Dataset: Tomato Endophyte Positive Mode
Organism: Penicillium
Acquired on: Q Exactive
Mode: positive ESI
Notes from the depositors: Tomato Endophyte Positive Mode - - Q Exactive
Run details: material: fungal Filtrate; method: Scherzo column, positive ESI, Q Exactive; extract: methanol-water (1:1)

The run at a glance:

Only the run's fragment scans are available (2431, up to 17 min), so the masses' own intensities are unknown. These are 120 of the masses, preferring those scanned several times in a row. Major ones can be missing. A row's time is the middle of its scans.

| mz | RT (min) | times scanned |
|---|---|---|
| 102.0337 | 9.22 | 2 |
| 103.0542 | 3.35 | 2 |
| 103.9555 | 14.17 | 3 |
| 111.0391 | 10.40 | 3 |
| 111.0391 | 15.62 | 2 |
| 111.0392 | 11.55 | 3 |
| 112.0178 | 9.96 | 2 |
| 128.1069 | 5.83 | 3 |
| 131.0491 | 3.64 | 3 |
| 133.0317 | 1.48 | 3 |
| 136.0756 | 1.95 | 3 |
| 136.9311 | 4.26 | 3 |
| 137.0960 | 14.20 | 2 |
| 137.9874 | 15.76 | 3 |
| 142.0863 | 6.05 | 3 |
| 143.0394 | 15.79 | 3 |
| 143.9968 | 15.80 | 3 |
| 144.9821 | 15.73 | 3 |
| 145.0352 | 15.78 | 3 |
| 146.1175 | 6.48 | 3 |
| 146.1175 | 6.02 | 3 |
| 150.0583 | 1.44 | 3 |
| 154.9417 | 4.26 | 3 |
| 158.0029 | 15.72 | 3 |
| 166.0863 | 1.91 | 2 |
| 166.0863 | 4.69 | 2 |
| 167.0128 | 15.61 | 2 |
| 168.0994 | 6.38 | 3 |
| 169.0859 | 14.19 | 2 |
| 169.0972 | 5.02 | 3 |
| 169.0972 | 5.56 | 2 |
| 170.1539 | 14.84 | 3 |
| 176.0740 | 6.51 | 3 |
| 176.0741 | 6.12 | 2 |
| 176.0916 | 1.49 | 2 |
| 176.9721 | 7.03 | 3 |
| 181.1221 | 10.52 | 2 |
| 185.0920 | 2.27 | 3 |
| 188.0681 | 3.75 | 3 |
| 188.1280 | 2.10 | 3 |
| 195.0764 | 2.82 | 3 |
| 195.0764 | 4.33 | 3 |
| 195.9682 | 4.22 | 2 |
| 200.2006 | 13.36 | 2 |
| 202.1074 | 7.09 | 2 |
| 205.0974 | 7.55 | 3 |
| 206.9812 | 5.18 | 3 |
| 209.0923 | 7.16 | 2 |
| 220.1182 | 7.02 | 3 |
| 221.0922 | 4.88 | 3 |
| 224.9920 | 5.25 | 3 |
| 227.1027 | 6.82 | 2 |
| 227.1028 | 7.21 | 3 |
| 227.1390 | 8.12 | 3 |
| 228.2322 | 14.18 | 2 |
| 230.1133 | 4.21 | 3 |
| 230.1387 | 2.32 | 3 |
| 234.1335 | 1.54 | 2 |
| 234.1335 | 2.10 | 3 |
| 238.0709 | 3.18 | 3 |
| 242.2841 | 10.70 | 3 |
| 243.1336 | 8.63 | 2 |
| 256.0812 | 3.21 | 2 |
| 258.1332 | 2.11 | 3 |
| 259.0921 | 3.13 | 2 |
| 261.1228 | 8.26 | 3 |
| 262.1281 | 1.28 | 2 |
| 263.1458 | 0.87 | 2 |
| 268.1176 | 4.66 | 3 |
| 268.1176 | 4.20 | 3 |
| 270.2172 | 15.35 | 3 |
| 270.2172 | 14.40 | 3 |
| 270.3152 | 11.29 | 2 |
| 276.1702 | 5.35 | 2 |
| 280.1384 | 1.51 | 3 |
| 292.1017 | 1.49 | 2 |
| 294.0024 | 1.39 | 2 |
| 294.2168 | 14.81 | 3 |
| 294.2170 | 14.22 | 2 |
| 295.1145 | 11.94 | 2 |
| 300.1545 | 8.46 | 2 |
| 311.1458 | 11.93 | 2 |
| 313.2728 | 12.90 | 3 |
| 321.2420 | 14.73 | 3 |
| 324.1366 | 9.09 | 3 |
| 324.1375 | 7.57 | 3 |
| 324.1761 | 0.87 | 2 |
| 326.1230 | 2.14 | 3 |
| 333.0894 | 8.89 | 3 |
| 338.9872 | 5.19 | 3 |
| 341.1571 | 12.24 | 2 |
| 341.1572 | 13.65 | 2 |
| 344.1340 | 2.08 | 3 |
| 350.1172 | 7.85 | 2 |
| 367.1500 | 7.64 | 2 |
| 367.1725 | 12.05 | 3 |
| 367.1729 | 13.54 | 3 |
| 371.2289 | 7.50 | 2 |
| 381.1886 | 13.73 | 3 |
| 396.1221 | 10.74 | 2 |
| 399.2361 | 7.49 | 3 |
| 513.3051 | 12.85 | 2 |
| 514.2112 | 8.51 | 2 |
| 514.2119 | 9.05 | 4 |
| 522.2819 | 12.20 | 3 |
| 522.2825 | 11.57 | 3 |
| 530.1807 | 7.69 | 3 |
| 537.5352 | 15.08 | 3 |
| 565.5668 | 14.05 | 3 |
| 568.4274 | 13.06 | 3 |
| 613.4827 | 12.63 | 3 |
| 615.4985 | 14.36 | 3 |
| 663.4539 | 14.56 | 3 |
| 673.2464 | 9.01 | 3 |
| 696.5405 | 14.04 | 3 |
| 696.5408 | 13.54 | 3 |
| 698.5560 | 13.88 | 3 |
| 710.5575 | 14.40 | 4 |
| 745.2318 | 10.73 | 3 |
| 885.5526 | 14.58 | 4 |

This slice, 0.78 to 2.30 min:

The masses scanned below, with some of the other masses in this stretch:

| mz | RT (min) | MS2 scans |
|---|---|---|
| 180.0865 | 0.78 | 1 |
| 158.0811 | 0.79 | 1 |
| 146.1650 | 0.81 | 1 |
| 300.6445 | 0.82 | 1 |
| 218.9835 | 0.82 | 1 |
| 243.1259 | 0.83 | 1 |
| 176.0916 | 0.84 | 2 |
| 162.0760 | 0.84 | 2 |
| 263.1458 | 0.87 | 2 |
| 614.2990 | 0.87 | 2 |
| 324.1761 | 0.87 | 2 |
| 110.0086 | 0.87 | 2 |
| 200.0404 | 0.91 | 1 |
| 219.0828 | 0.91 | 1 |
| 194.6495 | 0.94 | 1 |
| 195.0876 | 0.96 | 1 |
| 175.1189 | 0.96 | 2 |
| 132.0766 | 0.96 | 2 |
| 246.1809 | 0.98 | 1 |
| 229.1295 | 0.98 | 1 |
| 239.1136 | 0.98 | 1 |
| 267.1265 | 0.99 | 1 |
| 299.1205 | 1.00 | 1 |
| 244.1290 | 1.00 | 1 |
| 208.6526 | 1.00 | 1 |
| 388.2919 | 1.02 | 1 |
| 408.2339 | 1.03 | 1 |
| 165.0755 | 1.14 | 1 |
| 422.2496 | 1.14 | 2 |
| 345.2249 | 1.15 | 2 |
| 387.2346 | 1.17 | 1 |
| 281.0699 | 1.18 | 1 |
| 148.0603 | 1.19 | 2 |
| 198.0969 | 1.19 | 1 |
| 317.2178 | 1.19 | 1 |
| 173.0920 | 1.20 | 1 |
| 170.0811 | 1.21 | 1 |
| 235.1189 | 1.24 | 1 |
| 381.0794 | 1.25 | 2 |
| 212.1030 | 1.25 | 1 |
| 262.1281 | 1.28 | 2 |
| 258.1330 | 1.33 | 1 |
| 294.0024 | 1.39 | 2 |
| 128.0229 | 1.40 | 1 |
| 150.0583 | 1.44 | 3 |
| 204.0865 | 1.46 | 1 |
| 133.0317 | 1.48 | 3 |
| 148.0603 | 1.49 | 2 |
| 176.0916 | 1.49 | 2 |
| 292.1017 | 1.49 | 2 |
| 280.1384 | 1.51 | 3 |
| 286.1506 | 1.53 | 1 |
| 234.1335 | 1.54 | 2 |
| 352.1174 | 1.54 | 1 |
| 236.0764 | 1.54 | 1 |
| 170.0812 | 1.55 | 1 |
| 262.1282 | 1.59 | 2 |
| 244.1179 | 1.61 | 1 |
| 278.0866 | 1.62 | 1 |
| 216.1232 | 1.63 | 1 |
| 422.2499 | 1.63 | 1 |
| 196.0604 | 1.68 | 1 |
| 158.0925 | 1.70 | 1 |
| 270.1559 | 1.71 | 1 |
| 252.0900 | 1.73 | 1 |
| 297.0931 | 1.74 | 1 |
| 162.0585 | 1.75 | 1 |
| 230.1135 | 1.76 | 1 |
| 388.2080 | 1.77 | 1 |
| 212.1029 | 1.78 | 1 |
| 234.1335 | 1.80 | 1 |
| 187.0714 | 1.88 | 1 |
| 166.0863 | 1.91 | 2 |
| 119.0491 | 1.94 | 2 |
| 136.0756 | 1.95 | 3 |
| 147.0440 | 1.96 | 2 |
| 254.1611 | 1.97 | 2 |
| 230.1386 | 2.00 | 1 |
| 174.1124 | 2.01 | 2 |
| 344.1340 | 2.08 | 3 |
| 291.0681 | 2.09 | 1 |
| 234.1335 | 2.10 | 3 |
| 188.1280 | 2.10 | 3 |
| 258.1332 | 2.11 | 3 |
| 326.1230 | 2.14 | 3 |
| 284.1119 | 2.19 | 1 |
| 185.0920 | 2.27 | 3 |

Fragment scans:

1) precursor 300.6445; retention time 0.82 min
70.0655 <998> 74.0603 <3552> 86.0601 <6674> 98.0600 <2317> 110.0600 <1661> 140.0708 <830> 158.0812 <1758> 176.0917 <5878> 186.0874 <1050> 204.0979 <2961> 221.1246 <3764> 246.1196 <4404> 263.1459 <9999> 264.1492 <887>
Low-mass fragments fit 98.0600 C5H8NO+, 86.0601 C4H8NO+, 74.0603 C3H8NO+, 70.0655 C4H8N+.

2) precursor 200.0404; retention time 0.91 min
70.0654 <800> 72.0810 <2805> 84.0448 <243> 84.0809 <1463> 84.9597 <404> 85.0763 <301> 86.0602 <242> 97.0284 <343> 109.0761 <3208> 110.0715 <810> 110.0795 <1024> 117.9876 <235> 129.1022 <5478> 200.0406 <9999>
Not annotated.

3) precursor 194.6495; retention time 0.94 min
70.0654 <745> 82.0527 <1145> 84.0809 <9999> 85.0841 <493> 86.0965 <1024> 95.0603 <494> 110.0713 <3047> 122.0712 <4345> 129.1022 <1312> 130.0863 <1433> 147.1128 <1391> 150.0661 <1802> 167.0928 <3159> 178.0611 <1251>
Unknown.

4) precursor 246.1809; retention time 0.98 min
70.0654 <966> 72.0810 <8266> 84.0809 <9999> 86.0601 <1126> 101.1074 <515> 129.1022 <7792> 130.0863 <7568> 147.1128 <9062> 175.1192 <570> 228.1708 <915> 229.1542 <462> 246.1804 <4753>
[M+H]+ of C11H23N3O3; a weak lead is Valyllysine, CC(C)C(N)C(=O)NC(CCCCN)C(=O)O or something close to it. Class: Carboxylic acids and derivatives.
Peaks:
- 70.0654 C4H8N+ (C7H16N2O3 lost)
- 72.0810 C4H10N+ (C7H14N2O3 lost)
- 84.0809 C5H10N+ (C6H14N2O3 lost)
- 86.0601 C4H8NO+ (C7H16N2O2 lost)
- 101.1074 C5H13N2+ (C6H11NO3 lost)
- 129.1022 C6H13N2O+ (C5H11NO2 lost)
- 130.0863 C6H12NO2+ (C5H12N2O lost)
- 147.1128 C6H15N2O2+ (C5H9NO lost)
- 228.1708 C11H22N3O2+ (H2O lost)
- 229.1542 C11H21N2O3+ (NH3 lost)
- 246.1804 precursor

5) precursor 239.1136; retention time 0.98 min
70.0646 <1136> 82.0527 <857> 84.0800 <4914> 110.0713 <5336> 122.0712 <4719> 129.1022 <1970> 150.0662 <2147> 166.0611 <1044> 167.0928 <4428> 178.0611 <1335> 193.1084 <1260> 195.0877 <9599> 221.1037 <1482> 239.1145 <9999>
Likely formula C10H14N4O3 ([M+H]+, ion C10H15N4O3+). Class: Carboxylic acids and derivatives.
Candidates, with the chance of each:
- CC(O)C1NC(=O)C(Cc2cnc[nH]2)NC1=O as [M+H]+ (in silico) (0.13)
- Thr-His, CC(O)C(N)C(=O)NC(Cc1cnc[nH]1)C(=O)O as [M+H-H2O]+ (0.10)
- not listed (0.77)
Peaks:
- 70.0646 C4H8N+ (C6H7N3O3 lost)
- 84.0800 C5H10N+ (C5H5N3O3 lost)
- 110.0713 C5H8N3+ (C5H7NO3 lost)
- 122.0712 C6H8N3+ (C4H7NO3 lost)
- 129.1022 C6H13N2O+ (C4H2N2O2 lost)
- 150.0662 C7H8N3O+ (C3H7NO2 lost)
- 166.0611 C7H8N3O2+ (C3H7NO lost)
- 167.0928 C7H11N4O+ (C3H4O2 lost)
- 178.0611 C8H8N3O2+ (C2H7NO lost)
- 193.1084 C9H13N4O+ (CH2O2 lost)
- 195.0877 C8H11N4O2+ (C2H4O lost)
- 221.1037 C10H13N4O2+ (H2O lost)
- 239.1145 precursor

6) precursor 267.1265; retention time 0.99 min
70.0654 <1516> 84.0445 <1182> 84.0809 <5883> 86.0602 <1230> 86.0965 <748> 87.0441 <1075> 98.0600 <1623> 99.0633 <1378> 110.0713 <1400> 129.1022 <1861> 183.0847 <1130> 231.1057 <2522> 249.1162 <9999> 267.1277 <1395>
Composition C10H20NO7+; not identified further. The selected precursor is its M+1 isotope peak.

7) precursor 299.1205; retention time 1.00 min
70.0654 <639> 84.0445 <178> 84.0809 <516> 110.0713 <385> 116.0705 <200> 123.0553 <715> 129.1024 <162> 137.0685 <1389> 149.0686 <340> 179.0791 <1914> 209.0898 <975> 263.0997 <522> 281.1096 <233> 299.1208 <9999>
Ranked ion formulas (unconfirmed): C11H20N2NaO6+, score 0.16. Mass differences fit H2O to 281.1096, 2 H2O to 263.0997, C6H10O5 to 137.0685. Low-mass fragments fit 129.1024 C6H13N2O+, 123.0553 C6H7N2O+, 116.0705 C5H10NO2+, 84.0809 C5H10N+, 84.0445 C4H6NO+, 70.0654 C4H8N+. Commonly read as 84.0809 (lysine or pipecolate immonium), 70.0654 (proline immonium), though other structures fit.

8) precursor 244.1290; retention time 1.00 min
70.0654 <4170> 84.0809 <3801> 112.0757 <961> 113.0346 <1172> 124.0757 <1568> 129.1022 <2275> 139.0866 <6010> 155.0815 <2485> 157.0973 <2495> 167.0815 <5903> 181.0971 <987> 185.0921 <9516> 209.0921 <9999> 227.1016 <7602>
Mass differences fit NH3 to 227.1016, H2O + NH3 to 209.0921. Low-mass fragments fit 167.0815 C8H11N2O2+, 157.0973 C7H13N2O2+, 155.0815 C7H11N2O2+, 139.0866 C7H11N2O+, 129.1022 C6H13N2O+, 124.0757 C7H10NO+, 113.0346 C4H5N2O2+, 112.0757 C6H10NO+, 84.0809 C5H10N+, 70.0654 C4H8N+. Commonly read as 84.0809 (lysine or pipecolate immonium), 70.0654 (proline immonium), though other structures fit.

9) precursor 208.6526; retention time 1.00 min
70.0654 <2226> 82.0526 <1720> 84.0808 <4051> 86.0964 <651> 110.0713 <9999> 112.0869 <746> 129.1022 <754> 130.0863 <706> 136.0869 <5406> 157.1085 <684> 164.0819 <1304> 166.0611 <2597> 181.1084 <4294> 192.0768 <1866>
No confident match or formula.

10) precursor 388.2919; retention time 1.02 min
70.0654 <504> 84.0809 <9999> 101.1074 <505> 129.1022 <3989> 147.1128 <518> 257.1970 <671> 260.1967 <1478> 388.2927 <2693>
Likely formula C18H37N5O4 ([M+H]+, ion C18H38N5O4+).
Candidates for C18H37N5O4 [M+H]+, with the chance of each:
- lysylleucyllysine, CC(C)CC(NC(=O)C(N)CCCCN)C(=O)NC(CCCCN)C(=O)O (0.13)
- leucyllysyllysine, CC(C)CC(N)C(=O)NC(CCCCN)C(=O)NC(CCCCN)C(=O)O (0.04)
- lysylisoleucyllysine, CCC(C)C(NC(=O)C(N)CCCCN)C(=O)NC(CCCCN)C(=O)O (0.04)
- not listed (0.79)
Peaks:
- 70.0654 C4H8N+
- 84.0809 C5H10N+
- 101.1074 C5H13N2+
- 129.1022 C6H13N2O+
- 147.1128 C6H15N2O2+
- 257.1970 C12H25N4O2+ (C6H13NO2 lost)
- 260.1967 C12H26N3O3+ (C6H12N2O lost)
- 388.2927 precursor

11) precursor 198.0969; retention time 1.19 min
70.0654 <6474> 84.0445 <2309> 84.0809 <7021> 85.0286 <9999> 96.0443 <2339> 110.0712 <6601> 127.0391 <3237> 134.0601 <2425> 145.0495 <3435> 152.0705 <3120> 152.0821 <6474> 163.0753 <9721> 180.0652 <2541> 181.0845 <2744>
Tentative composition C6H16NO6+.

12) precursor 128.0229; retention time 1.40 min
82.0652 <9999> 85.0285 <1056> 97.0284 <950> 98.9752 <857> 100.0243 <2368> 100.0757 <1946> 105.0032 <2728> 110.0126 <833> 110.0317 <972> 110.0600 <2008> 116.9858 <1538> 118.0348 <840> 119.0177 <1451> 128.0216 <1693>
Not annotated.

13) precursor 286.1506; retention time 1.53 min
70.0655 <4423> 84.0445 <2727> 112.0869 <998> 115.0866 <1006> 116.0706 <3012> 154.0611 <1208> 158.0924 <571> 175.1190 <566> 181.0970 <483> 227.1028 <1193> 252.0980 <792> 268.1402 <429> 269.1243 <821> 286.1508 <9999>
Likely formula C11H19N5O4 ([M+H]+, ion C11H20N5O4+). Class: Carboxylic acids and derivatives.
Candidates for C11H19N5O4 [M+H]+, with the chance of each:
- NC(N)=NCCCC(NC(=O)C1CCC(=O)N1)C(=O)O (0.17)
- not listed (0.83)
Peaks:
- 70.0655 C4H8N+
- 84.0445 C4H6NO+
- 112.0869 C5H10N3+ (C6H10N2O4 lost)
- 115.0866 C5H11N2O+ (C6H9N3O3 lost)
- 116.0706 C5H10NO2+ (C6H10N4O2 lost)
- 154.0611 C6H8N3O2+ (C5H12N2O2 lost)
- 158.0924 C6H12N3O2+ (C5H8N2O2 lost)
- 175.1190 C6H15N4O2+ (C5H5NO2 lost)
- 181.0970 C9H13N2O2+ (C2H7N3O2 lost)
- 227.1028 C10H15N2O4+ (CH5N3 lost)
- 268.1402 C11H18N5O3+ (H2O lost)
- 269.1243 C11H17N4O4+ (NH3 lost)
- 286.1508 precursor

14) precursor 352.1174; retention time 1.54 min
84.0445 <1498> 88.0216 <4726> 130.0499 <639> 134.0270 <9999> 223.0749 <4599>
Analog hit: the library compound | CC(=O)NC(CCSCC(N)C(=O)O)C(=O)O | [M+H]+ | delta +87.0320 | +C3H5NO2. That gives C12H21N3O7S ([M+H]+). Treat the relationship as a lead only.
Peaks:
- 84.0445 C4H6NO+
- 88.0216 C3H6NS+
- 130.0499 C5H8NO3+
- 134.0270 C4H8NO2S+
- 223.0749 C7H15N2O4S+ (C5H7NO3 lost)

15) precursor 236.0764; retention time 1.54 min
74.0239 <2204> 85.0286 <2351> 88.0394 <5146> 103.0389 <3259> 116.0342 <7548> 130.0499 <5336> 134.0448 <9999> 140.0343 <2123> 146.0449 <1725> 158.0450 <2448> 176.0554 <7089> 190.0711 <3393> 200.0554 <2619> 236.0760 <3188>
Likely formula C8H13NO7 ([M+H]+, ion C8H14NO7+). Class: Carboxylic acids and derivatives.
Candidates for C8H13NO7 [M+H]+, with the chance of each:
- O=C(O)CC(O)CNC(CC(=O)O)C(=O)O (in silico) (0.07)
- 2-[(1-carboxy-3-hydroxypropan-2-yl)amino]butanedioic acid, O=C(O)CC(CO)NC(CC(=O)O)C(=O)O (0.06)
- not listed (0.87)
Peaks:
- 74.0239 C2H4NO2+ (C6H10O5 lost)
- 85.0286 C4H5O2+ (C4H9NO5 lost)
- 88.0394 C3H6NO2+ (C5H8O5 lost)
- 103.0389 C4H7O3+ (C4H7NO4 lost)
- 116.0342 C4H6NO3+ (C4H8O4 lost)
- 130.0499 C5H8NO3+ (C3H6O4 lost)
- 134.0448 C4H8NO4+ (C4H6O3 lost)
- 140.0343 C6H6NO3+
- 146.0449 C5H8NO4+ (C3H6O3 lost)
- 158.0450 C6H8NO4+ (C2H6O3 lost)
- 176.0554 C6H10NO5+ (C2H4O2 lost)
- 190.0711 C7H12NO5+ (CH2O2 lost)
- 200.0554 C8H10NO5+ (2 H2O lost)
- 236.0760 precursor

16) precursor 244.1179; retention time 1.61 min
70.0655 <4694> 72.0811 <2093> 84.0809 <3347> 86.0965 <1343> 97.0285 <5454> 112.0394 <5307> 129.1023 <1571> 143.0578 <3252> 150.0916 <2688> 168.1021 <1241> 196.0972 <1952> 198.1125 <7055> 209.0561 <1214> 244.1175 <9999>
Composition C11H18NO5+; not identified further. Class: Carboxylic acids and derivatives.
Peaks:
- 70.0655 C4H8N+ (C7H10O5 lost)
- 72.0811 C4H10N+ (C7H8O5 lost)
- 84.0809 C5H10N+ (C6H8O5 lost)
- 86.0965 C5H12N+ (C6H6O5 lost)
- 97.0285 C5H5O2+ (C6H13NO3 lost)
- 112.0394 C5H6NO2+ (C6H12O3 lost)
- 150.0916 C9H12NO+ (C2H6O4 lost)
- 168.1021 C9H14NO2+ (C2H4O3 lost)
- 196.0972 C10H14NO3+ (CH4O2 lost)
- 198.1125 C10H16NO3+ (CH2O2 lost)
- 244.1175 precursor

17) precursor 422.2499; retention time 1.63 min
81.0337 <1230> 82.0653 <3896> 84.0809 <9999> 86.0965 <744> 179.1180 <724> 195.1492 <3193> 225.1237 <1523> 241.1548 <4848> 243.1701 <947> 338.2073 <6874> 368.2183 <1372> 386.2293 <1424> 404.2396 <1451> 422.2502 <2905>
Likely formula C18H35N3O8 ([M+H]+, ion C18H36N3O8+). Class: Carboxylic acids and derivatives.
Peaks:
- 81.0337 C5H5O+
- 82.0653 C5H8N+
- 84.0809 C5H10N+
- 86.0965 C5H12N+
- 179.1180 C10H15N2O+
- 195.1492 C11H19N2O+
- 225.1237 C11H17N2O3+
- 241.1548 C12H21N2O3+ (C6H15NO5 lost)
- 243.1701 C12H23N2O3+ (C6H13NO5 lost)
- 338.2073 C17H28N3O4+
- 368.2183 C18H30N3O5+ (3 H2O lost)
- 386.2293 C18H32N3O6+ (2 H2O lost)
- 404.2396 C18H34N3O7+ (H2O lost)
- 422.2502 precursor

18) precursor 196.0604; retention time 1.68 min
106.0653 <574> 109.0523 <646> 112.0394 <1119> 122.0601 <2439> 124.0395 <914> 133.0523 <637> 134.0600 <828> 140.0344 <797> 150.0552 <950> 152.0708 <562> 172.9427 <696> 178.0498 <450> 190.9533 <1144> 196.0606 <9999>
Likely formula C9H9NO4 ([M+H]+, ion C9H10NO4+).
Peaks:
- 106.0653 C7H8N+ (C2H2O4 lost)
- 109.0523 C6H7NO+•
- 112.0394 C5H6NO2+ (C4H4O2 lost)
- 122.0601 C7H8NO+ (C2H2O3 lost)
- 124.0395 C6H6NO2+ (C3H4O2 lost)
- 133.0523 C8H7NO+•
- 134.0600 C8H8NO+ (CH2O3 lost)
- 140.0344 C6H6NO3+ (C3H4O lost)
- 150.0552 C8H8NO2+ (CH2O2 lost)
- 152.0708 C8H10NO2+ (CO2 lost)
- 178.0498 C9H8NO3+ (H2O lost)
- 196.0606 precursor

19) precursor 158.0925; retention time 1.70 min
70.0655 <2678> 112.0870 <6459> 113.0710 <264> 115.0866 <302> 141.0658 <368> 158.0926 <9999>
Likely formula C6H11N3O2 ([M+H]+, ion C6H12N3O2+). Class: Carboxylic acids and derivatives.
Candidates for C6H11N3O2 [M+H]+, with the chance of each:
- 2-amino-5-(cyanoamino)pentanoic acid, N#CNCCCC(N)C(=O)O (0.30)
- NC1=NCCCC(C(=O)O)N1 (0.23)
- 2-amino-2-(propyliminomethylimino)acetic acid, CCCN=CN=C(N)C(=O)O (0.04)
- not listed (0.43)
Peaks:
- 70.0655 C4H8N+ (C2H4N2O2 lost)
- 112.0870 C5H10N3+ (CH2O2 lost)
- 113.0710 C5H9N2O+ (CH3NO lost)
- 115.0866 C5H11N2O+ (HNCO lost)
- 141.0658 C6H9N2O2+ (NH3 lost)
- 158.0926 precursor

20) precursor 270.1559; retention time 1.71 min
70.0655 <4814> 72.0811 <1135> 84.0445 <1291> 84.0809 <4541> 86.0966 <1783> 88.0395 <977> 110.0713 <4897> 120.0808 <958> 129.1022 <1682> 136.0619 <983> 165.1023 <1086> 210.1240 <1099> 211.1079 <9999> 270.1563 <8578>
Likely formula C11H19N5O3 ([M+H]+, ion C11H20N5O3+). Class: Carboxylic acids and derivatives. This scan alone may not settle the call.
Candidates for C11H19N5O3 [M+H]+, with the chance of each:
- N=C(N)NCCCC1NC(=O)C2CC(O)CN2C1=O (in silico) (0.18)
- not listed (0.82)
Peaks:
- 70.0655 C4H8N+
- 72.0811 C4H10N+ (C7H10N4O3 lost)
- 84.0445 C4H6NO+ (C7H14N4O2 lost)
- 84.0809 C5H10N+ (C6H10N4O3 lost)
- 86.0966 C5H12N+ (C6H8N4O3 lost)
- 88.0395 C3H6NO2+ (C8H14N4O lost)
- 110.0713 C5H8N3+ (C6H12N2O3 lost)
- 120.0808 C8H10N+ (C3H10N4O3 lost)
- 129.1022 C6H13N2O+ (C5H7N3O2 lost)
- 136.0619 C5H6N5+ (C6H14O3 lost)
- 165.1023 C9H13N2O+ (C2H7N3O2 lost)
- 210.1240 C10H16N3O2+ (CH4N2O lost)
- 211.1079 C10H15N2O3+ (CH5N3 lost)
- 270.1563 precursor

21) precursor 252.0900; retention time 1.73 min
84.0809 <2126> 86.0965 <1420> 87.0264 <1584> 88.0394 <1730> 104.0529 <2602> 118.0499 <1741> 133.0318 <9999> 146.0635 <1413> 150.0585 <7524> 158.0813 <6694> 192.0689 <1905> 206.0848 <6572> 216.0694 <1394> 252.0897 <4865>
Likely formula C9H17NO5S ([M+H]+, ion C9H18NO5S+). Class: Carboxylic acids and derivatives.
Candidates for C9H17NO5S [M+H]+, with the chance of each:
- CSCCC(NC(=O)CC(O)CO)C(=O)O (in silico) (0.12)
- CSCCC(NCC(O)CC(=O)O)C(=O)O (in silico) (0.03)
- not listed (0.85)
Peaks:
- 84.0809 C5H10N+ (C4H8O5S lost)
- 86.0965 C5H12N+ (C4H6O5S lost)
- 87.0264 C4H7S+ (C5H11NO5 lost)
- 88.0394 C3H6NO2+ (C6H12O3S lost)
- 104.0529 C4H10NS+ (C5H8O5 lost)
- 118.0499 C4H8NO3+ (C5H10O2S lost)
- 133.0318 C5H9O2S+ (C4H9NO3 lost)
- 146.0635 C6H12NOS+ (C3H6O4 lost)
- 150.0585 C5H12NO2S+ (C4H6O3 lost)
- 158.0813 C7H12NO3+ (C2H6O2S lost)
- 192.0689 C7H14NO3S+ (C2H4O2 lost)
- 206.0848 C8H16NO3S+ (CH2O2 lost)
- 216.0694 C9H14NO3S+ (2 H2O lost)
- 252.0897 precursor

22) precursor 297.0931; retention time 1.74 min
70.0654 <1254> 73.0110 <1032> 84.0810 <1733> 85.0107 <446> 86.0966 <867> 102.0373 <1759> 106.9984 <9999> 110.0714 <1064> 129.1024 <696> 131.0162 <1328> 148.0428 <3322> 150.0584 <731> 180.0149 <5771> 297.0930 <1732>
Formula C10H20N2O4S2, ion [M+H]+. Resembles Penicillamine disulfide (CC(C)(SSC(C)(C)C(N)C(=O)O)C(N)C(=O)O) but not peak for peak; possibly an isomer. Class: Carboxylic acids and derivatives.
Peaks:
- 102.0373 C4H8NS+ (C6H13NO4S lost)
- 106.9984 C3H7S2+ (C7H14N2O4 lost)
- 131.0162 C5H7O2S+ (C5H14N2O2S lost)
- 148.0428 C5H10NO2S+ (C5H11NO2S lost)
- 150.0584 C5H12NO2S+ (C5H9NO2S lost)
- 180.0149 C5H10NO2S2+ (C5H11NO2 lost)
- 297.0930 precursor

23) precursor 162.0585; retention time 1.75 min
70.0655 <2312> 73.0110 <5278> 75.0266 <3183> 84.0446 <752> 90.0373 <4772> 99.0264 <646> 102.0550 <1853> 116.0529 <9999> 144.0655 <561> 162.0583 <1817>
Composition C6H12NO2S+; not identified further.
Candidates for C6H11NO2S [M+H]+, with the chance of each:
- 2-methyl-1,3-thiazinane-4-carboxylic acid, CC1NC(C(=O)O)CCS1 (0.07)
- 2-(ethenylamino)-4-sulfanylbutanoic acid, C=CNC(CCS)C(=O)O (0.06)
- O=C1SCCC1NCCO (in silico) (0.05)
- not listed (0.82)
Peaks:
- 70.0655 C4H8N+ (C2H4O2S lost)
- 73.0110 C3H5S+ (C3H7NO2 lost)
- 75.0266 C3H7S+ (C3H5NO2 lost)
- 84.0446 C4H6NO+ (C2H6OS lost)
- 90.0373 C3H8NS+ (C3H4O2 lost)
- 99.0264 C5H7S+ (CH5NO2 lost)
- 102.0550 C4H8NO2+ (C2H4S lost)
- 116.0529 C5H10NS+ (CH2O2 lost)
- 162.0583 precursor

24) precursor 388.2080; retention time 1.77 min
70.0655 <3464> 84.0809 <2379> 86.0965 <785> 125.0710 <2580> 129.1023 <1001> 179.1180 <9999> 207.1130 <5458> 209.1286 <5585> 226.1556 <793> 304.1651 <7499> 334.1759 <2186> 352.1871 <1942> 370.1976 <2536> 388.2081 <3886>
Likely formula C17H29N3O7 ([M+H]+, ion C17H30N3O7+). Class: Carboxylic acids and derivatives.
Candidates for C17H29N3O7 [M+H]+, with the chance of each:
- O=C(CNCCCCC1NC(=O)C2CCCN2C1=O)C(O)C(O)C(O)CO (in silico) (0.20)
- not listed (0.80)
Peaks:
- 70.0655 C4H8N+
- 84.0809 C5H10N+
- 86.0965 C5H12N+
- 125.0710 C6H9N2O+
- 129.1023 C6H13N2O+
- 179.1180 C10H15N2O+
- 207.1130 C11H15N2O2+ (C6H15NO5 lost)
- 209.1286 C11H17N2O2+ (C6H13NO5 lost)
- 226.1556 C11H20N3O2+ (C6H10O5 lost)
- 304.1651 C16H22N3O3+
- 334.1759 C17H24N3O4+ (3 H2O lost)
- 352.1871 C17H26N3O5+ (2 H2O lost)
- 370.1976 C17H28N3O6+ (H2O lost)
- 388.2081 precursor

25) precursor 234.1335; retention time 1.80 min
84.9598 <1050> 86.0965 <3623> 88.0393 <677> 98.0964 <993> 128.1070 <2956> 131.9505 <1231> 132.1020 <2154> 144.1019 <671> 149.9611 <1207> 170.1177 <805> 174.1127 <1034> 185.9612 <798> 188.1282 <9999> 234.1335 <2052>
Likely formula C10H19NO5 ([M+H]+, ion C10H20NO5+). Class: Carboxylic acids and derivatives.
Candidates for C10H19NO5 [M+H]+, with the chance of each:
- CC(C)CC(NCC(O)CC(=O)O)C(=O)O (in silico) (0.16)
- not listed (0.84)
Peaks:
- 86.0965 C5H12N+ (C5H8O5 lost)
- 88.0393 C3H6NO2+ (C7H14O3 lost)
- 98.0964 C6H12N+ (C4H8O5 lost)
- 128.1070 C7H14NO+ (C3H6O4 lost)
- 132.1020 C6H14NO2+ (C4H6O3 lost)
- 144.1019 C7H14NO2+ (C3H6O3 lost)
- 170.1177 C9H16NO2+ (CH2O2 + H2O lost)
- 174.1127 C8H16NO3+ (C2H4O2 lost)
- 188.1282 C9H18NO3+ (CH2O2 lost)
- 234.1335 precursor

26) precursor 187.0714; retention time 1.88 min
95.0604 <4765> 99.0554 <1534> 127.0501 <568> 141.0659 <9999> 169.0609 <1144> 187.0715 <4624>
Likely formula C7H10N2O4 ([M+H]+, ion C7H11N2O4+).
Candidates for C7H10N2O4 [M+H]+, with the chance of each:
- CC1=NC(C(=O)O)CC(C(=O)O)N1 (in silico) (0.12)
- O=C(O)C1=NCCCC(C(=O)O)N1 (in silico) (0.05)
- not listed (0.83)
Peaks:
- 95.0604 C5H7N2+ (C2H4O4 lost)
- 99.0554 C4H7N2O+ (C3H4O3 lost)
- 127.0501 C5H7N2O2+ (C2H4O2 lost)
- 141.0659 C6H9N2O2+ (CH2O2 lost)
- 169.0609 C7H9N2O3+ (H2O lost)
- 187.0715 precursor

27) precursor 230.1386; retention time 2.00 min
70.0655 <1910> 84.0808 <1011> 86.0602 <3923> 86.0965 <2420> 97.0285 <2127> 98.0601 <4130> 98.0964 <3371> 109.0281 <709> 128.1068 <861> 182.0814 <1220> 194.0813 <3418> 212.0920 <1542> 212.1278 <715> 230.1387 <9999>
Composition C11H20NO4+; not identified further.
Peaks:
- 70.0655 C4H8N+ (C7H12O4 lost)
- 84.0808 C5H10N+ (C6H10O4 lost)
- 86.0602 C4H8NO+ (C7H12O3 lost)
- 86.0965 C5H12N+ (C6H8O4 lost)
- 97.0285 C5H5O2+ (C6H15NO2 lost)
- 98.0601 C5H8NO+ (C6H12O3 lost)
- 98.0964 C6H12N+ (C5H8O4 lost)
- 109.0281 C6H5O2+
- 128.1068 C7H14NO+ (C4H6O3 lost)
- 182.0814 C9H12NO3+
- 212.1278 C11H18NO3+ (H2O lost)
- 230.1387 precursor

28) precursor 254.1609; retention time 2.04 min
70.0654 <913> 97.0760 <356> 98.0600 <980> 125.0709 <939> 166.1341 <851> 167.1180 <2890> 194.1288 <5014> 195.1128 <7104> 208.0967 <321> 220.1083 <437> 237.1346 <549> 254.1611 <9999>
Composition C11H20N5O2+; not identified further. Class: Carboxylic acids and derivatives.
Peaks:
- 70.0654 C4H8N+ (C7H12N4O2 lost)
- 97.0760 C5H9N2+ (C6H11N3O2 lost)
- 98.0600 C5H8NO+ (C6H12N4O lost)
- 125.0709 C6H9N2O+ (C5H11N3O lost)
- 166.1341 C9H16N3+ (C2H4N2O2 lost)
- 167.1180 C9H15N2O+ (C2H5N3O lost)
- 194.1288 C10H16N3O+ (CH4N2O lost)
- 195.1128 C10H15N2O2+ (CH5N3 lost)
- 237.1346 C11H17N4O2+ (NH3 lost)
- 254.1611 precursor

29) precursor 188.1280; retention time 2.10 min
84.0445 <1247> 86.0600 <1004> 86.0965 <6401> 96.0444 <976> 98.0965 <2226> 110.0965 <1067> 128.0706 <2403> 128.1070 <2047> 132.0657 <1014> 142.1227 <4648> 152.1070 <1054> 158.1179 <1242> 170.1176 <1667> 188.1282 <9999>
Composition C9H18NO3+; not identified further. Possibly formed in the source.
Peaks:
- 84.0445 C4H6NO+ (C5H12O2 lost)
- 86.0600 C4H8NO+ (C5H10O2 lost)
- 86.0965 C5H12N+ (C4H6O3 lost)
- 96.0444 C5H6NO+
- 98.0965 C6H12N+ (C3H6O3 lost)
- 110.0965 C7H12N+ (C2H6O3 lost)
- 128.0706 C6H10NO2+ (C3H8O lost)
- 128.1070 C7H14NO+ (C2H4O2 lost)
- 132.0657 C5H10NO3+ (C4H8 lost)
- 142.1227 C8H16NO+ (CH2O2 lost)
- 152.1070 C9H14NO+ (2 H2O lost)
- 158.1179 C8H16NO2+ (CH2O lost)
- 170.1176 C9H16NO2+ (H2O lost)
- 188.1282 precursor

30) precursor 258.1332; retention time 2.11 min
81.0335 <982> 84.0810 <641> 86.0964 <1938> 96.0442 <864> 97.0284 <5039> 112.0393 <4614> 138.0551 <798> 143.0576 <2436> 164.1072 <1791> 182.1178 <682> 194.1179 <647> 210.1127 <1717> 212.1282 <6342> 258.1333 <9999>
Composition C12H20NO5+; not identified further. Class: Carboxylic acids and derivatives.
Peaks:
- 81.0335 C5H5O+ (C7H15NO4 lost)
- 84.0810 C5H10N+ (C7H10O5 lost)
- 86.0964 C5H12N+ (C7H8O5 lost)
- 96.0442 C5H6NO+ (C7H14O4 lost)
- 97.0284 C5H5O2+ (C7H15NO3 lost)
- 112.0393 C5H6NO2+ (C7H14O3 lost)
- 138.0551 C7H8NO2+ (C5H12O3 lost)
- 164.1072 C10H14NO+ (C2H6O4 lost)
- 182.1178 C10H16NO2+ (C2H4O3 lost)
- 194.1179 C11H16NO2+ (CH2O2 + H2O lost)
- 210.1127 C11H16NO3+ (CH4O2 lost)
- 212.1282 C11H18NO3+ (CH2O2 lost)
- 258.1333 precursor

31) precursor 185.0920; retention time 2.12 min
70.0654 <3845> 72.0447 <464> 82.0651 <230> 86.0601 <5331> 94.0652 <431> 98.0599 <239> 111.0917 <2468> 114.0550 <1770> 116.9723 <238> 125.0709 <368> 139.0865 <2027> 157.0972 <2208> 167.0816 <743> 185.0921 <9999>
Composition C8H13N2O3+; not identified further. Class: Carboxylic acids and derivatives.
Candidates for C8H12N2O3 [M+H]+, with the chance of each:
- S,R,R-cyclo(Ala, OHPro), CC1N=C(O)C2CC(O)CN2C1=O (0.19)
- O=C1NC(CO)C(=O)N2CCCC12 (0.04)
- not listed (0.77)
Peaks:
- 70.0654 C4H8N+ (C4H5NO3 lost)
- 72.0447 C3H6NO+ (C5H7NO2 lost)
- 82.0651 C5H8N+ (C3H5NO3 lost)
- 86.0601 C4H8NO+ (C4H5NO2 lost)
- 94.0652 C6H8N+ (C2H5NO3 lost)
- 98.0599 C5H8NO+ (C3H5NO2 lost)
- 111.0917 C6H11N2+ (C2H2O3 lost)
- 114.0550 C5H8NO2+ (C3H5NO lost)
- 125.0709 C6H9N2O+ (C2H4O2 lost)
- 139.0865 C7H11N2O+ (CH2O2 lost)
- 157.0972 C7H13N2O2+ (CO lost)
- 167.0816 C8H11N2O2+ (H2O lost)
- 185.0921 precursor

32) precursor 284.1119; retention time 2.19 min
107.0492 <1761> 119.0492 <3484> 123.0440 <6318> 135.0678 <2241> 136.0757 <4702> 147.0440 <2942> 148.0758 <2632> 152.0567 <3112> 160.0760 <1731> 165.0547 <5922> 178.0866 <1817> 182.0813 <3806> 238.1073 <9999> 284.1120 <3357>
Likely formula C13H17NO6 ([M+H]+, ion C13H18NO6+). Class: Carboxylic acids and derivatives.
Candidates for C13H17NO6 [M+H]+, with the chance of each:
- O=C(O)CC(O)CNC(Cc1ccc(O)cc1)C(=O)O (in silico) (0.15)
- O=C(CNC(Cc1ccc(O)cc1)C(=O)O)C(O)CO (in silico) (0.03)
- not listed (0.82)
Peaks:
- 107.0492 C7H7O+ (C6H11NO5 lost)
- 119.0492 C8H7O+ (C5H11NO5 lost)
- 123.0440 C7H7O2+ (C6H11NO4 lost)
- 135.0678 C8H9NO+•
- 136.0757 C8H10NO+ (C5H8O5 lost)
- 147.0440 C9H7O2+ (C4H11NO4 lost)
- 148.0758 C9H10NO+ (C4H8O5 lost)
- 160.0760 C10H10NO+ (C3H8O5 lost)
- 165.0547 C9H9O3+ (C4H9NO3 lost)
- 178.0866 C10H12NO2+ (C3H6O4 lost)
- 182.0813 C9H12NO3+ (C4H6O3 lost)
- 238.1073 C12H16NO4+ (CH2O2 lost)
- 284.1120 precursor

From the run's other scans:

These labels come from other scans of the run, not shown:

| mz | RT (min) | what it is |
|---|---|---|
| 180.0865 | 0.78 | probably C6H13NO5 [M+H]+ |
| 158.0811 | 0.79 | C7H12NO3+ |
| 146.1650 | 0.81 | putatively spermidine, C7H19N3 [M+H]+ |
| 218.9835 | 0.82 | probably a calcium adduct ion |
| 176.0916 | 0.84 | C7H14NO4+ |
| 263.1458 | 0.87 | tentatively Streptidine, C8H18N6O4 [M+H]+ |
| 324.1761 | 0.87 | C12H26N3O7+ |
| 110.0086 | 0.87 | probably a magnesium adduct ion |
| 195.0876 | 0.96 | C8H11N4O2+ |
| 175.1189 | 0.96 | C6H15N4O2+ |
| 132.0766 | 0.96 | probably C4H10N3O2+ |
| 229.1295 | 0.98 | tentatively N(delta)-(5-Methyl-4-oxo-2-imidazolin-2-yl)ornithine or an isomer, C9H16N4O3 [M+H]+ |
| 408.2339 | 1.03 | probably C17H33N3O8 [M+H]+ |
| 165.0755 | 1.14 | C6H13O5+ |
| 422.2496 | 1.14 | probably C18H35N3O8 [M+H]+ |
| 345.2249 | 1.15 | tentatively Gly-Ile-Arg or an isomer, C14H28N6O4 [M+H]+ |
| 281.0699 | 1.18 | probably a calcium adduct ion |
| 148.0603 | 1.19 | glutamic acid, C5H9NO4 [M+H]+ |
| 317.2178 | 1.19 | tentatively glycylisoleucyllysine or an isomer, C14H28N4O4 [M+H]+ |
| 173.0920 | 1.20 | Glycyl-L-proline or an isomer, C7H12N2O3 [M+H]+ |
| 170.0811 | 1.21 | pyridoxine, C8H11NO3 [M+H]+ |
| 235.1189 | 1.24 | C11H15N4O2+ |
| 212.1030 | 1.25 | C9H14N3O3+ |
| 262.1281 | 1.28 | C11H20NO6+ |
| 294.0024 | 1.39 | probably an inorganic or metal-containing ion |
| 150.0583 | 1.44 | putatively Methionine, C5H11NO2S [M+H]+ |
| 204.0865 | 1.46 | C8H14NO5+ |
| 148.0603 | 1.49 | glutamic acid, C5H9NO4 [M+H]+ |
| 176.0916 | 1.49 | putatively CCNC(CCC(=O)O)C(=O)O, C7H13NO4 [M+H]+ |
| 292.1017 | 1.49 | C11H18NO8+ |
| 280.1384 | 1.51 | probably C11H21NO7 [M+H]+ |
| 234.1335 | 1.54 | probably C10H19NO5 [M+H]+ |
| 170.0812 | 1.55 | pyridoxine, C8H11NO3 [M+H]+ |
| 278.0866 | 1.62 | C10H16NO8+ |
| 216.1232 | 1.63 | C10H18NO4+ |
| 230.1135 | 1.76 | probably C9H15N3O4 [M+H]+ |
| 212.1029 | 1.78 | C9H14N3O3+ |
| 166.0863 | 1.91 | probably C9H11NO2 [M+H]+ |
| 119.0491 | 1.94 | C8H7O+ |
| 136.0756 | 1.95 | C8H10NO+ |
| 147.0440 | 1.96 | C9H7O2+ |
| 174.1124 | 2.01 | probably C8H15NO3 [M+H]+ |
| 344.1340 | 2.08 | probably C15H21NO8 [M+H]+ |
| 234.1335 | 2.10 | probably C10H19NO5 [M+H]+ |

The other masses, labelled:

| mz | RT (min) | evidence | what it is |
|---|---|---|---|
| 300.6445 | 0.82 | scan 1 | unassigned |
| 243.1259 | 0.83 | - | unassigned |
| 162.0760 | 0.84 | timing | probably [M+H-H2O]+ of the molecule that gives 180.0865 (C6H13NO5) |
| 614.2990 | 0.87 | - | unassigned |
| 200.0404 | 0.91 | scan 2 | unassigned |
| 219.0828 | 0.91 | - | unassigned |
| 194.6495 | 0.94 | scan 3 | unassigned |
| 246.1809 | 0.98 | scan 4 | tentatively Valyllysine or an isomer, C11H23N3O3 [M+H]+ |
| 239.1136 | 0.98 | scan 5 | probably C10H14N4O3 [M+H]+ |
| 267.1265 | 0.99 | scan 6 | perhaps an isotope peak of C10H20NO7+ |
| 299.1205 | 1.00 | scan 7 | unassigned |
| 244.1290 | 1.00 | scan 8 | unassigned |
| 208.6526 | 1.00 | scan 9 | unassigned |
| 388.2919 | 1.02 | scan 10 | probably C18H37N5O4 [M+H]+ |
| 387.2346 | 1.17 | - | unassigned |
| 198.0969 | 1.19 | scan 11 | tentatively C6H16NO6+ |
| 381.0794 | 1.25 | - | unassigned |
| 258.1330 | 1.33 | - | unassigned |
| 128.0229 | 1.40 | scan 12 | unassigned |
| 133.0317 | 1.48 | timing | probably [M+H-NH3]+ of the molecule that gives 150.0583 (putatively Methionine) |
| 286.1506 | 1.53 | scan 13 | probably C11H19N5O4 [M+H]+ |
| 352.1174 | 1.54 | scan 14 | probably C12H21N3O7S [M+H]+ |
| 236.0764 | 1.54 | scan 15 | probably C8H13NO7 [M+H]+ |
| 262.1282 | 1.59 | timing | probably [M+H-H2O]+ of the molecule that gives 280.1384 (C11H21NO7) |
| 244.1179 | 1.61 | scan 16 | C11H18NO5+ |
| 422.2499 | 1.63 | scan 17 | probably C18H35N3O8 [M+H]+ |
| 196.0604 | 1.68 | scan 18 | probably C9H9NO4 [M+H]+ |
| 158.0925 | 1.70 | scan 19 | probably C6H11N3O2 [M+H]+ |
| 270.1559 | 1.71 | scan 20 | probably C11H19N5O3 [M+H]+ |
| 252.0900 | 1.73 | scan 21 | probably C9H17NO5S [M+H]+ |
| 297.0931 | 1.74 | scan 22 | tentatively Penicillamine disulfide or an isomer, C10H20N2O4S2 [M+H]+ |
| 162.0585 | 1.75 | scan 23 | C6H12NO2S+ |
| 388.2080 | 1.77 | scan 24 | probably C17H29N3O7 [M+H]+ |
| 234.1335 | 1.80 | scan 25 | probably C10H19NO5 [M+H]+ |
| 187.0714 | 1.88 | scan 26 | probably C7H10N2O4 [M+H]+ |
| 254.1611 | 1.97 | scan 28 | C11H20N5O2+ |
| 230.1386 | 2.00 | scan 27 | C11H20NO4+ |
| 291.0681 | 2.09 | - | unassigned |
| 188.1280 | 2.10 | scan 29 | C9H18NO3+ |
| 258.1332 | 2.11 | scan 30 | C12H20NO5+ |
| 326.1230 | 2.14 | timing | probably [M+H-H2O]+ of the molecule that gives 344.1340 (C15H21NO8) |
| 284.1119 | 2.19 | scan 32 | probably C13H17NO6 [M+H]+ |
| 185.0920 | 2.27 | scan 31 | C8H13N2O3+ |

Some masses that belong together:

- At 0.78 min, 2 masses probably come from one molecule, C6H13NO5: 180.0865 [M+H]+ and 162.0760 [M+H-H2O]+.
- At 1.44 min, 2 masses probably come from one molecule, putatively Methionine (C5H11NO2S): 150.0583 [M+H]+ and 133.0317 [M+H-NH3]+.
- At 1.51 min, 2 masses probably come from one molecule, C11H21NO7: 280.1384 [M+H]+ and 262.1282 [M+H-H2O]+.
- At 2.08 min, 2 masses probably come from one molecule, C15H21NO8: 344.1340 [M+H]+ and 326.1230 [M+H-H2O]+.